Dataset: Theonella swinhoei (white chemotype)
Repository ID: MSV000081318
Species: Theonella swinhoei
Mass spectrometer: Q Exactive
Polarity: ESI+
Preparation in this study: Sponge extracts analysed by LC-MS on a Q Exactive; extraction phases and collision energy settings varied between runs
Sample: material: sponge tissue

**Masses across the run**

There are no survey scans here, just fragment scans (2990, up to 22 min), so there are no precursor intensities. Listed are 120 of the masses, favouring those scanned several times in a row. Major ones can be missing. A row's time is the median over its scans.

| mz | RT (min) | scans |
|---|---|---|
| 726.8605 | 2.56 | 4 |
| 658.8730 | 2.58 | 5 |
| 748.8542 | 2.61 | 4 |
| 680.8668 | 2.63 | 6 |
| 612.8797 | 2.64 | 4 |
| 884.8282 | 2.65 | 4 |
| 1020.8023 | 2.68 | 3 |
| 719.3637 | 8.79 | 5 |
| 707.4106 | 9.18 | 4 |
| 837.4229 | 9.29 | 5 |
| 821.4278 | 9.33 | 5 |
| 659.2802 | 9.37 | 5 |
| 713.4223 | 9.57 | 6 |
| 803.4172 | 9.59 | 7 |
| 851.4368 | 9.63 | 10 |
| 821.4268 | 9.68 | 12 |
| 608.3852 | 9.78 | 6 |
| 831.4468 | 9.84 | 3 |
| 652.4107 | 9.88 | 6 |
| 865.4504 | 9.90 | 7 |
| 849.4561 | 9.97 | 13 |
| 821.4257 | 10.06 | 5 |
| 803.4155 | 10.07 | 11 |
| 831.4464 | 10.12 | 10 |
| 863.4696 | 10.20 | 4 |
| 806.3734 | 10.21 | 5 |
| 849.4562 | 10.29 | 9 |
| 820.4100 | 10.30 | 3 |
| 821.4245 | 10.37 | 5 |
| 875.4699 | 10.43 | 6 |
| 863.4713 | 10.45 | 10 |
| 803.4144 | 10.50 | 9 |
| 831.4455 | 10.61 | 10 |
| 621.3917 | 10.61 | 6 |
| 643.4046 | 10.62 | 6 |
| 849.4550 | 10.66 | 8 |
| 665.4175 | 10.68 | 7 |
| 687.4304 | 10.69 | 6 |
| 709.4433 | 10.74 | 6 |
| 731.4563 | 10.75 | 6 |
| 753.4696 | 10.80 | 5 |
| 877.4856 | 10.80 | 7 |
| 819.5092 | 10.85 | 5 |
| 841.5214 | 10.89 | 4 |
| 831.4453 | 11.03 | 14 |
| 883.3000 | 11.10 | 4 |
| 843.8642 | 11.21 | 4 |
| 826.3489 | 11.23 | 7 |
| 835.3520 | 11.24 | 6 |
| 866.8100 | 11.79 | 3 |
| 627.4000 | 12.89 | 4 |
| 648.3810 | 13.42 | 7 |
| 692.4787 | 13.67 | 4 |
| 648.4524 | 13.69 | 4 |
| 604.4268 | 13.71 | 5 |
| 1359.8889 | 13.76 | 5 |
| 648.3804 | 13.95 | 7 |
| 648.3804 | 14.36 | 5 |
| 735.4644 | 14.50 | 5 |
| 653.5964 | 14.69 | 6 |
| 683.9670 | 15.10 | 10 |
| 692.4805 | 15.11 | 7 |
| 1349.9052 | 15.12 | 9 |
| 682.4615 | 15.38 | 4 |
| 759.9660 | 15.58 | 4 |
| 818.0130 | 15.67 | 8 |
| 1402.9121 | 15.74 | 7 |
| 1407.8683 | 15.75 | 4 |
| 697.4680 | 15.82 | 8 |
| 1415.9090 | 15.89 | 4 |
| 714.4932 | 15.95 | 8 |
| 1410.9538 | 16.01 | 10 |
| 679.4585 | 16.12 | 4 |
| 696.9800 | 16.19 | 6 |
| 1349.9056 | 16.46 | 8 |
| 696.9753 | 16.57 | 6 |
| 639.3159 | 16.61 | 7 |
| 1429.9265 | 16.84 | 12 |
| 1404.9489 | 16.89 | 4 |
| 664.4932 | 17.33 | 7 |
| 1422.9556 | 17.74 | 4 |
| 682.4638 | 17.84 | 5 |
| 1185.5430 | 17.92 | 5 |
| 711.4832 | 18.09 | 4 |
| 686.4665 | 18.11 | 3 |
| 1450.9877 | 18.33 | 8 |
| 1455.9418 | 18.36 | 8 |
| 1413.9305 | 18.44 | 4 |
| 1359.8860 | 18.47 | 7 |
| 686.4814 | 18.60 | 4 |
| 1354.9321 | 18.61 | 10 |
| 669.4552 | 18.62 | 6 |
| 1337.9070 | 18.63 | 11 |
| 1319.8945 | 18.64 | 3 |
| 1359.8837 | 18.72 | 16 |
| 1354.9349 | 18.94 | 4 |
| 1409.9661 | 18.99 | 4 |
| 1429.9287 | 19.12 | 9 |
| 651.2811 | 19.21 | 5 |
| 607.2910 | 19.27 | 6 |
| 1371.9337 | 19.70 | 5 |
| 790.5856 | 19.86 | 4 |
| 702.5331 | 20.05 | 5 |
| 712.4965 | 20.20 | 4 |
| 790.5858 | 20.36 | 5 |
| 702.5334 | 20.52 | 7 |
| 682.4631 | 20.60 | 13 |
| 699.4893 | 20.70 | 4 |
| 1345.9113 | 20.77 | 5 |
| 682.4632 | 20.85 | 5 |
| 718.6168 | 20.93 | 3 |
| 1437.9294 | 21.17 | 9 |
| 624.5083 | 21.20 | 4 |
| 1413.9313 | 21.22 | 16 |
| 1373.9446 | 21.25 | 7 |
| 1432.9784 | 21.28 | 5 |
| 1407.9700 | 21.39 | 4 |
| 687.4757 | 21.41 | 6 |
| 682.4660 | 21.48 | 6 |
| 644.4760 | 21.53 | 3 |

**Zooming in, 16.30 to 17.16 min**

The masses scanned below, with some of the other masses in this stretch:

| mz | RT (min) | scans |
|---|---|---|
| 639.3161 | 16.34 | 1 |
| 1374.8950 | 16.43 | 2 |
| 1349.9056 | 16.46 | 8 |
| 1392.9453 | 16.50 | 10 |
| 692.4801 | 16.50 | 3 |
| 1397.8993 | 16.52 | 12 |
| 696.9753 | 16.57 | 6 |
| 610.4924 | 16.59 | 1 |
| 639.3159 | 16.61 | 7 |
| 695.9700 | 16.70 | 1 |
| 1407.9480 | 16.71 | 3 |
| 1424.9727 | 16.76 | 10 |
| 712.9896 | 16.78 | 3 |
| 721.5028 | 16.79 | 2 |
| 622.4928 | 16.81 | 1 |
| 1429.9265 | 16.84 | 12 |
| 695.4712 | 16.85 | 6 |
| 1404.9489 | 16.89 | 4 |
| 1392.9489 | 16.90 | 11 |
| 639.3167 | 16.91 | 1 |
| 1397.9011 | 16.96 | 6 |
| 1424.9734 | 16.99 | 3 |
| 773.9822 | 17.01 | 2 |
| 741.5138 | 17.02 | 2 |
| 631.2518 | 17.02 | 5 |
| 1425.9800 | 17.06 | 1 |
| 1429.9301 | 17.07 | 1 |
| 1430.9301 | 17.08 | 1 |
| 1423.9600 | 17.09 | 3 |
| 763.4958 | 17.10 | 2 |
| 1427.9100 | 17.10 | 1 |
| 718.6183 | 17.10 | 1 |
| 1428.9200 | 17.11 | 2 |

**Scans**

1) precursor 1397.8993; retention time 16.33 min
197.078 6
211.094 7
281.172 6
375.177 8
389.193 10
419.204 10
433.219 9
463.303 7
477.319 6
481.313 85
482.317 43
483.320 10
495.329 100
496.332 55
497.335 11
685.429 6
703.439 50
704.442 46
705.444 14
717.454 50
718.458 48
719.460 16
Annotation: Tentatively swinholide B, COC1CC(C)OC(CCC(C)C(O)C(C)C2OC(=O)C=CC(C)=CCC(O)CC3C=CCC(CC(OC)C(C)C(O)CC(O)C(C)C(C(C)C(O)C(C)CCC4CC(OC)CC(C)O4)OC(=O)C=CC(C)=CCC(O)CC4C=CCC(CC(OC)CC(O)CC(O)C2C)O4)O3)C1 or a related isomer (C77H130O20, [M+Na]+).
Fragment ions:
197.078 C8H14NaO4+
211.094 C9H16NaO4+
375.177 C28H23O+
389.193 C29H25O+
419.204 C30H27O2+
433.219 C31H29O2+
463.303 C34H39O+
477.319 C26H46NaO6+
482.317 C32H43NaO2+•
495.329 C35H43O2+
496.332 C33H45NaO2+•

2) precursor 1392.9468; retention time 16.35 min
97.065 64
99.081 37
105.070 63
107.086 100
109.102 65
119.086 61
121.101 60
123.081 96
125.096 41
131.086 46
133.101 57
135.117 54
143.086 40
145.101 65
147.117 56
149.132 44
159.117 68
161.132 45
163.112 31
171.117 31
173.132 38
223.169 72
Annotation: Likely formula C77H130O20 ([M+NH4]+, ion C77H134NO20+).
Fragment ions:
97.065 C6H9O+
99.081 C6H11O+
105.070 C8H9+
107.086 C8H11+
109.102 C8H13+
119.086 C9H11+
121.101 C9H13+
123.081 C8H11O+
125.096 C8H13O+
131.086 C10H11+
133.101 C10H13+
135.117 C10H15+
143.086 C11H11+
145.101 C11H13+
147.117 C11H15+
149.132 C11H17+
159.117 C12H15+
161.132 C12H17+
163.112 C11H15O+
171.117 C13H15+
173.132 C13H17+

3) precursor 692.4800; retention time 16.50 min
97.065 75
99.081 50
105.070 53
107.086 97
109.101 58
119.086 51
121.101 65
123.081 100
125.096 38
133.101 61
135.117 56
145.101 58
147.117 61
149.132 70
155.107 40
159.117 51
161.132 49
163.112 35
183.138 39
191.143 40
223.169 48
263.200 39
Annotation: Small ions: 159.117 C12H15+, 149.132 C11H17+, 145.101 C11H13+, 135.117 C10H15+, 133.101 C10H13+, 121.101 C9H13+, 119.086 C9H11+, 109.101 C8H13+, 107.086 C8H11+, 105.070 C8H9+, 99.081 C6H11O+, 97.065 C6H9O+. No confident formula. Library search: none.

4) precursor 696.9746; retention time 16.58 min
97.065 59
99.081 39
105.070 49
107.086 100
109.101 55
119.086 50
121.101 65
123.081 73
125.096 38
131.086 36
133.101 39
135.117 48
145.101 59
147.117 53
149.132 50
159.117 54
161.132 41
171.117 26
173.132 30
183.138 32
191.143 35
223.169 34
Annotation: Small ions: 173.132 C13H17+, 149.132 C11H17+, 145.101 C11H13+, 135.117 C10H15+, 133.101 C10H13+, 131.086 C10H11+, 121.101 C9H13+, 119.086 C9H11+, 109.101 C8H13+, 107.086 C8H11+, 105.070 C8H9+, 99.081 C6H11O+, 97.065 C6H9O+. No confident formula. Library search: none.

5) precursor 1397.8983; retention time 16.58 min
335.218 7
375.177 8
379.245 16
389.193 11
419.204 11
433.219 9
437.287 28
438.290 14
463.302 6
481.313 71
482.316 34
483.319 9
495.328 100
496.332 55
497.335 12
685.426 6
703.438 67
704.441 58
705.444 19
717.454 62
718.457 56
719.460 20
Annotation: Tentatively swinholide B, COC1CC(C)OC(CCC(C)C(O)C(C)C2OC(=O)C=CC(C)=CCC(O)CC3C=CCC(CC(OC)C(C)C(O)CC(O)C(C)C(C(C)C(O)C(C)CCC4CC(OC)CC(C)O4)OC(=O)C=CC(C)=CCC(O)CC4C=CCC(CC(OC)CC(O)CC(O)C2C)O4)O3)C1 or a related isomer (C77H130O20, [M+Na]+).
Fragment ions:
375.177 C28H23O+
379.245 C29H31+
389.193 C29H25O+
433.219 C31H29O2+
437.287 C32H37O+
438.290 C30H39NaO+•
463.302 C34H39O+
481.313 C34H41O2+
495.328 C35H43O2+
496.332 C33H45NaO2+•

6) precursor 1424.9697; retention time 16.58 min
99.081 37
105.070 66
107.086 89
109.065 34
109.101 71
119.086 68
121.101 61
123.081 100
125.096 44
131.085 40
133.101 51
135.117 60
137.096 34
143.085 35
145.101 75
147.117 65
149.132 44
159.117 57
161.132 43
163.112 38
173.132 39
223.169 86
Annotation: Best ion formula, uncertain: C78H138NO21+.
Fragment ions:
99.081 C6H11O+
105.070 C8H9+
107.086 C8H11+
109.065 C7H9O+
109.101 C8H13+
119.086 C9H11+
121.101 C9H13+
123.081 C8H11O+
125.096 C8H13O+
131.085 C10H11+
133.101 C10H13+
135.117 C10H15+
137.096 C9H13O+
143.085 C11H11+
145.101 C11H13+
147.117 C11H15+
149.132 C11H17+
159.117 C12H15+
161.132 C12H17+
163.112 C11H15O+
173.132 C13H17+

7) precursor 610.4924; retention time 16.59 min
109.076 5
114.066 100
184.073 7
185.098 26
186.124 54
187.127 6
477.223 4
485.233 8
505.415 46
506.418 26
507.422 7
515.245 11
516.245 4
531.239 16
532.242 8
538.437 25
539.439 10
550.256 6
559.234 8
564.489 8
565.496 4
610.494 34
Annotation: Small ions: 114.066 C4H8N3O+, 109.076 C6H9N2+. No confident formula. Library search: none.

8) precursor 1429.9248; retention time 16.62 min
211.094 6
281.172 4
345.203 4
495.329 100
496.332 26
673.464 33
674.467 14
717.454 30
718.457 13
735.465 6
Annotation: Best ion formula, uncertain: C78H134NaO21+.

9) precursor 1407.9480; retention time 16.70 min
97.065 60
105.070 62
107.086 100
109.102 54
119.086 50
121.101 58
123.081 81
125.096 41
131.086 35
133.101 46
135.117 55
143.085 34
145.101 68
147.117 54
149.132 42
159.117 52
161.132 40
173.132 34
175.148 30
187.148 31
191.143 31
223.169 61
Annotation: Best ion formula, uncertain: C78H135O21+. Another ion of the same compound would help confirm this.
Fragment ions:
97.065 C6H9O+
105.070 C8H9+
107.086 C8H11+
109.102 C8H13+
119.086 C9H11+
121.101 C9H13+
123.081 C8H11O+
125.096 C8H13O+
131.086 C10H11+
133.101 C10H13+
135.117 C10H15+
143.085 C11H11+
145.101 C11H13+
147.117 C11H15+
149.132 C11H17+
159.117 C12H15+
161.132 C12H17+
187.148 C14H19+
191.143 C13H19O+

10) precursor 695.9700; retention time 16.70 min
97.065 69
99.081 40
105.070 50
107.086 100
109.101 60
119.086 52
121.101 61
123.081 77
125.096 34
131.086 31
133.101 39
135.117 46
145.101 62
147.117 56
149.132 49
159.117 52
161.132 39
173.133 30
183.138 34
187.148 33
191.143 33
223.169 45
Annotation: Small ions: 173.133 C13H17+, 161.132 C12H17+, 159.117 C12H15+, 149.132 C11H17+, 147.117 C11H15+, 145.101 C11H13+, 135.117 C10H15+, 133.101 C10H13+, 131.086 C10H11+, 121.101 C9H13+, 119.086 C9H11+, 109.101 C8H13+, 107.086 C8H11+, 105.070 C8H9+, 99.081 C6H11O+, 97.065 C6H9O+. No confident formula. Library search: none.

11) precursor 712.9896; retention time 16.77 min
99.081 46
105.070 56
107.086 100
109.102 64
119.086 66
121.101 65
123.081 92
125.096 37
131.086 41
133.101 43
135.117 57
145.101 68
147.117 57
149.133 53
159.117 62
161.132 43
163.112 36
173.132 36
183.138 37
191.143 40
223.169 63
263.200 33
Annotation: Small ions: 173.132 C13H17+, 149.133 C11H17+, 147.117 C11H15+, 145.101 C11H13+, 135.117 C10H15+, 133.101 C10H13+, 131.086 C10H11+, 121.101 C9H13+, 119.086 C9H11+, 109.102 C8H13+, 107.086 C8H11+, 105.070 C8H9+, 99.081 C6H11O+. No confident formula. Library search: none.

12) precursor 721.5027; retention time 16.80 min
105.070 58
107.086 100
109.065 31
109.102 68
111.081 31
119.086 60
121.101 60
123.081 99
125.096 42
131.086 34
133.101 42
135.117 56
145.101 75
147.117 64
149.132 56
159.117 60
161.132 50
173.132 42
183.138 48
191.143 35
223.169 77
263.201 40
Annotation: Small ions: 173.132 C13H17+, 149.132 C11H17+, 147.117 C11H15+, 145.101 C11H13+, 135.117 C10H15+, 133.101 C10H13+, 131.086 C10H11+, 125.096 C8H13O+, 121.101 C9H13+, 119.086 C9H11+, 111.081 C7H11O+, 109.102 C8H13+, 109.065 C7H9O+, 107.086 C8H11+, 105.070 C8H9+. No confident formula. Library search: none.

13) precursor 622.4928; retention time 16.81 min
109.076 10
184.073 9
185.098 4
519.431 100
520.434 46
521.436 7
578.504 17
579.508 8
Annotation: Mass differences fit CO2 to 578.504. Small ions: 109.076 C6H9N2+. No confident formula. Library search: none.

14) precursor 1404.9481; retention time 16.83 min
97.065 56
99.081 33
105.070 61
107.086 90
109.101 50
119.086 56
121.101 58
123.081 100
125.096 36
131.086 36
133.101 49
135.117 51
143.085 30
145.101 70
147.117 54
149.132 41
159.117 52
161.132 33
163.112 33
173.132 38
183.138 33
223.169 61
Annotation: Best ion formula, uncertain: C78H134NO20+. Another ion of the same compound would help confirm this.
Fragment ions:
97.065 C6H9O+
99.081 C6H11O+
105.070 C8H9+
107.086 C8H11+
109.101 C8H13+
119.086 C9H11+
121.101 C9H13+
123.081 C8H11O+
125.096 C8H13O+
131.086 C10H11+
133.101 C10H13+
135.117 C10H15+
143.085 C11H11+
145.101 C11H13+
147.117 C11H15+
149.132 C11H17+
159.117 C12H15+
161.132 C12H17+
163.112 C11H15O+
173.132 C13H17+
183.138 C11H19O2+

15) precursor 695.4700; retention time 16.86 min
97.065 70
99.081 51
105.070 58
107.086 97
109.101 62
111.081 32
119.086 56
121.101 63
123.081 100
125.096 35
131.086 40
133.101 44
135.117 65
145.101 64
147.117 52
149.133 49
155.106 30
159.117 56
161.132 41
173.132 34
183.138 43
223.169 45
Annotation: Small ions: 149.133 C11H17+, 147.117 C11H15+, 145.101 C11H13+, 135.117 C10H15+, 133.101 C10H13+, 131.086 C10H11+, 123.081 C8H11O+, 121.101 C9H13+, 119.086 C9H11+, 109.101 C8H13+, 107.086 C8H11+, 105.070 C8H9+, 99.081 C6H11O+, 97.065 C6H9O+. No confident formula. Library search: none.

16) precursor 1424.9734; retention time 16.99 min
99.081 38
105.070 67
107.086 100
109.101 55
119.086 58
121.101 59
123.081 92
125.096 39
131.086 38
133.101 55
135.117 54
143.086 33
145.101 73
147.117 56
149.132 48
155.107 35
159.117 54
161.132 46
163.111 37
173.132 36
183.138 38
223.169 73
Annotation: Best ion formula, uncertain: C78H138NO21+.
Fragment ions:
99.081 C6H11O+
105.070 C8H9+
107.086 C8H11+
109.101 C8H13+
119.086 C9H11+
121.101 C9H13+
123.081 C8H11O+
125.096 C8H13O+
131.086 C10H11+
133.101 C10H13+
135.117 C10H15+
143.086 C11H11+
145.101 C11H13+
147.117 C11H15+
149.132 C11H17+
155.107 C9H15O2+
159.117 C12H15+
161.132 C12H17+
163.111 C11H15O+
173.132 C13H17+
183.138 C11H19O2+

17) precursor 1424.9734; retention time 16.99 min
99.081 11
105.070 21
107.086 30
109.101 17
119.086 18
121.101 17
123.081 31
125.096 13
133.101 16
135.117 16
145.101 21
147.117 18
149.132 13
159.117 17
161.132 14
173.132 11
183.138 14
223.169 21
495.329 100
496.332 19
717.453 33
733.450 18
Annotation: Best ion formula, uncertain: C78H138NO21+.
Fragment ions:
99.081 C6H11O+
105.070 C8H9+
107.086 C8H11+
109.101 C8H13+
119.086 C9H11+
121.101 C9H13+
123.081 C8H11O+
125.096 C8H13O+
133.101 C10H13+
135.117 C10H15+
145.101 C11H13+
147.117 C11H15+
149.132 C11H17+
159.117 C12H15+
161.132 C12H17+
173.132 C13H17+
183.138 C11H19O2+
495.329 C35H43O2+

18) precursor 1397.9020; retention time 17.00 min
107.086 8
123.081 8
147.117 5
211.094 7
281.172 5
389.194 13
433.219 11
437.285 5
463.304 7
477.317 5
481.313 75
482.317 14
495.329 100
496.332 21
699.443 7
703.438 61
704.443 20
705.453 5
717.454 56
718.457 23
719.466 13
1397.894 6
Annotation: Tentatively swinholide B, COC1CC(C)OC(CCC(C)C(O)C(C)C2OC(=O)C=CC(C)=CCC(O)CC3C=CCC(CC(OC)C(C)C(O)CC(O)C(C)C(C(C)C(O)C(C)CCC4CC(OC)CC(C)O4)OC(=O)C=CC(C)=CCC(O)CC4C=CCC(CC(OC)CC(O)CC(O)C2C)O4)O3)C1 or a related isomer (C77H130O20, [M+Na]+).

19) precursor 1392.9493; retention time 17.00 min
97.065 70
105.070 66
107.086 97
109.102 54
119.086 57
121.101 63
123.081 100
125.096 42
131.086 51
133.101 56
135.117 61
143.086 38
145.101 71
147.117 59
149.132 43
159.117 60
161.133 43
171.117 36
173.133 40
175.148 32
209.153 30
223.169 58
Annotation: Likely formula C77H130O20 ([M+NH4]+, ion C77H134NO20+).
Fragment ions:
97.065 C6H9O+
105.070 C8H9+
107.086 C8H11+
109.102 C8H13+
119.086 C9H11+
121.101 C9H13+
123.081 C8H11O+
125.096 C8H13O+
131.086 C10H11+
133.101 C10H13+
135.117 C10H15+
143.086 C11H11+
145.101 C11H13+
147.117 C11H15+
149.132 C11H17+
159.117 C12H15+
161.133 C12H17+
171.117 C13H15+
173.133 C13H17+
175.148 C13H19+

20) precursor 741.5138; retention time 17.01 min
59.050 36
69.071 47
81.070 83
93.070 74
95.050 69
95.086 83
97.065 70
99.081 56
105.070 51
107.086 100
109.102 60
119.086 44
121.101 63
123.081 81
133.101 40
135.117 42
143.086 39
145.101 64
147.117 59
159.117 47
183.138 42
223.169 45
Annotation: Candidate ion formulas, none certain: C41H73O11+ 0.70. If right, neutral C41H72O11, [M+H]+. If C41H73O11+: fragment formulas: 183.138 C11H19O2+, 159.117 C12H15+, 147.117 C11H15+, 145.101 C11H13+, 143.086 C11H11+, 135.117 C10H15+, 133.101 C10H13+, 123.081 C8H11O+, 121.101 C9H13+, 119.086 C9H11+, 109.102 C8H13+, 107.086 C8H11+, 105.070 C8H9+, 99.081 C6H11O+, 97.065 C6H9O+, 95.086 C7H11+, 95.050 C6H7O+, 93.070 C7H9+, 81.070 C6H9+, 69.071 C5H9+, 59.050 C3H7O+. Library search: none.

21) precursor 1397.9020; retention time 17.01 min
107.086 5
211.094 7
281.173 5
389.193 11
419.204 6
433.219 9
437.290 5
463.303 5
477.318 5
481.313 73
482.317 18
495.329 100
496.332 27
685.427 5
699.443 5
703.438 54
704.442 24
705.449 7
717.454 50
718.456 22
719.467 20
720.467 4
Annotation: Tentatively swinholide B, COC1CC(C)OC(CCC(C)C(O)C(C)C2OC(=O)C=CC(C)=CCC(O)CC3C=CCC(CC(OC)C(C)C(O)CC(O)C(C)C(C(C)C(O)C(C)CCC4CC(OC)CC(C)O4)OC(=O)C=CC(C)=CCC(O)CC4C=CCC(CC(OC)CC(O)CC(O)C2C)O4)O3)C1 or a related isomer (C77H130O20, [M+Na]+).

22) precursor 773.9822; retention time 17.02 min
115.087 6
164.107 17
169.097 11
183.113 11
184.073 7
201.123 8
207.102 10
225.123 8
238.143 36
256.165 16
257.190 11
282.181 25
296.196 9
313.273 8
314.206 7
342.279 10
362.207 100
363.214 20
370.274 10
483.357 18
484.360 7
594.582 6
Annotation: Small ions: 115.087 C5H11N2O+. No confident formula. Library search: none.

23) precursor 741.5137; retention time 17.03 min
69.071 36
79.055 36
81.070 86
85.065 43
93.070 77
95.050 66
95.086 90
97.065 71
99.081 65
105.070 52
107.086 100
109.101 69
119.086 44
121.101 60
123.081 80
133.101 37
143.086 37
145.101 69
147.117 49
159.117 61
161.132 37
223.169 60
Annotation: Small ions: 161.132 C12H17+, 147.117 C11H15+, 143.086 C11H11+, 133.101 C10H13+, 121.101 C9H13+, 119.086 C9H11+, 109.101 C8H13+, 107.086 C8H11+, 105.070 C8H9+, 99.081 C6H11O+, 97.065 C6H9O+, 95.086 C7H11+, 95.050 C6H7O+, 93.070 C7H9+, 85.065 C5H9O+, 81.070 C6H9+, 79.055 C6H7+, 69.071 C5H9+. No confident formula. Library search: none.

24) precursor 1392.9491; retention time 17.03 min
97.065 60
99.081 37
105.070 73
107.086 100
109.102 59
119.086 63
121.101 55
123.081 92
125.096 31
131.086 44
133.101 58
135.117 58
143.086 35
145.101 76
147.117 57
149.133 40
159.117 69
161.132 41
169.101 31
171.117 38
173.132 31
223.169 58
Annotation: Likely formula C77H130O20 ([M+NH4]+, ion C77H134NO20+).
Fragment ions:
97.065 C6H9O+
99.081 C6H11O+
105.070 C8H9+
107.086 C8H11+
109.102 C8H13+
119.086 C9H11+
121.101 C9H13+
123.081 C8H11O+
125.096 C8H13O+
131.086 C10H11+
133.101 C10H13+
135.117 C10H15+
143.086 C11H11+
145.101 C11H13+
147.117 C11H15+
149.133 C11H17+
159.117 C12H15+
161.132 C12H17+
169.101 C13H13+
171.117 C13H15+

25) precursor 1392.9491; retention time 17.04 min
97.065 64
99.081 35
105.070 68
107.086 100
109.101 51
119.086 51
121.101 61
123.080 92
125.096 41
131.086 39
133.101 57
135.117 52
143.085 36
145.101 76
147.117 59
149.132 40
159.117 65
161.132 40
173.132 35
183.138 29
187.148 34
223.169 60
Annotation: Likely formula C77H130O20 ([M+NH4]+, ion C77H134NO20+).
Fragment ions:
97.065 C6H9O+
99.081 C6H11O+
105.070 C8H9+
107.086 C8H11+
109.101 C8H13+
119.086 C9H11+
121.101 C9H13+
123.080 C8H11O+
125.096 C8H13O+
131.086 C10H11+
133.101 C10H13+
135.117 C10H15+
143.085 C11H11+
145.101 C11H13+
147.117 C11H15+
149.132 C11H17+
159.117 C12H15+
161.132 C12H17+
173.132 C13H17+
183.138 C11H19O2+
187.148 C14H19+

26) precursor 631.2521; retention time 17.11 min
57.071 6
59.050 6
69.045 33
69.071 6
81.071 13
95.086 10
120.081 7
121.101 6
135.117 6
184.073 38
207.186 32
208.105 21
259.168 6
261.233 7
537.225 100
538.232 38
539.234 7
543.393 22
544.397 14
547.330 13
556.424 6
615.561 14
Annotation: Small ions: 135.117 C10H15+, 121.101 C9H13+, 120.081 C8H10N+, 95.086 C7H11+, 81.071 C6H9+, 69.071 C5H9+, 69.045 C3H5N2+, 59.050 C3H7O+, 57.071 C4H9+. No confident formula. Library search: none.

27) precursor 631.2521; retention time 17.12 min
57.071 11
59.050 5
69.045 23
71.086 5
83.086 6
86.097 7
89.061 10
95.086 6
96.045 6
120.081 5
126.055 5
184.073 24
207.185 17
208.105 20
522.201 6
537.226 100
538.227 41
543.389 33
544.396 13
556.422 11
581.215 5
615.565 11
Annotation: Small ions: 120.081 C8H10N+, 96.045 C5H6NO+, 95.086 C7H11+, 89.061 C4H9O2+, 86.097 C5H12N+, 83.086 C6H11+, 69.045 C3H5N2+, 59.050 C3H7O+, 57.071 C4H9+. No confident formula. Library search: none.

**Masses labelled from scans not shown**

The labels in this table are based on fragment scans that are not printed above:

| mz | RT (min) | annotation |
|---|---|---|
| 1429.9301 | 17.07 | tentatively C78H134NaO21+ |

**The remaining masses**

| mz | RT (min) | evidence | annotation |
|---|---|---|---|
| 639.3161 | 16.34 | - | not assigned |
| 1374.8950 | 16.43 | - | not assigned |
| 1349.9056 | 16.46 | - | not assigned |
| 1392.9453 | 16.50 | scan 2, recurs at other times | probably C77H130O20 [M+NH4]+ (perhaps background, or a peak's tail) |
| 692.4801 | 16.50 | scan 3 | not assigned |
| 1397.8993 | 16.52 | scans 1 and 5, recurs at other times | tentatively swinholide B or an isomer, C77H130O20 [M+Na]+ (perhaps background, or a peak's tail) |
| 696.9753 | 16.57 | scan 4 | not assigned |
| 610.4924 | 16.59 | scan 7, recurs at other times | not assigned (perhaps background, or a peak's tail) |
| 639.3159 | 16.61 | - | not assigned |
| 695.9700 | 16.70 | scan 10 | not assigned |
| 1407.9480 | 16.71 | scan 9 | tentatively C78H135O21+ |
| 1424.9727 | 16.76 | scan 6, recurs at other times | tentatively C78H138NO21+ (perhaps background, or a peak's tail) |
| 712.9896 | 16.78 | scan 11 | not assigned |
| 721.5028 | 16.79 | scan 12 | not assigned |
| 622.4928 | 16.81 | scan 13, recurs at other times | not assigned (perhaps background, or a peak's tail) |
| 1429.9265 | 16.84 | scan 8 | tentatively C78H134NaO21+ |
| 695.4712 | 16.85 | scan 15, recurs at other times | not assigned (perhaps background, or a peak's tail) |
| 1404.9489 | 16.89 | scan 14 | tentatively C78H134NO20+ |
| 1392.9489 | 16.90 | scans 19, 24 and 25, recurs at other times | probably C77H130O20 [M+NH4]+ (perhaps background, or a peak's tail) |
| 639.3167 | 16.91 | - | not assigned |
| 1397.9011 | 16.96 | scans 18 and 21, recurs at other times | tentatively swinholide B or an isomer, C77H130O20 [M+Na]+ (perhaps background, or a peak's tail) |
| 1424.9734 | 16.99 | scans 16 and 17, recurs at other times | tentatively C78H138NO21+ (perhaps background, or a peak's tail) |
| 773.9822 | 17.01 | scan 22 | not assigned |
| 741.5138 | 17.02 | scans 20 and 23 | not assigned |
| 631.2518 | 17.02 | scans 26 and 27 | not assigned |
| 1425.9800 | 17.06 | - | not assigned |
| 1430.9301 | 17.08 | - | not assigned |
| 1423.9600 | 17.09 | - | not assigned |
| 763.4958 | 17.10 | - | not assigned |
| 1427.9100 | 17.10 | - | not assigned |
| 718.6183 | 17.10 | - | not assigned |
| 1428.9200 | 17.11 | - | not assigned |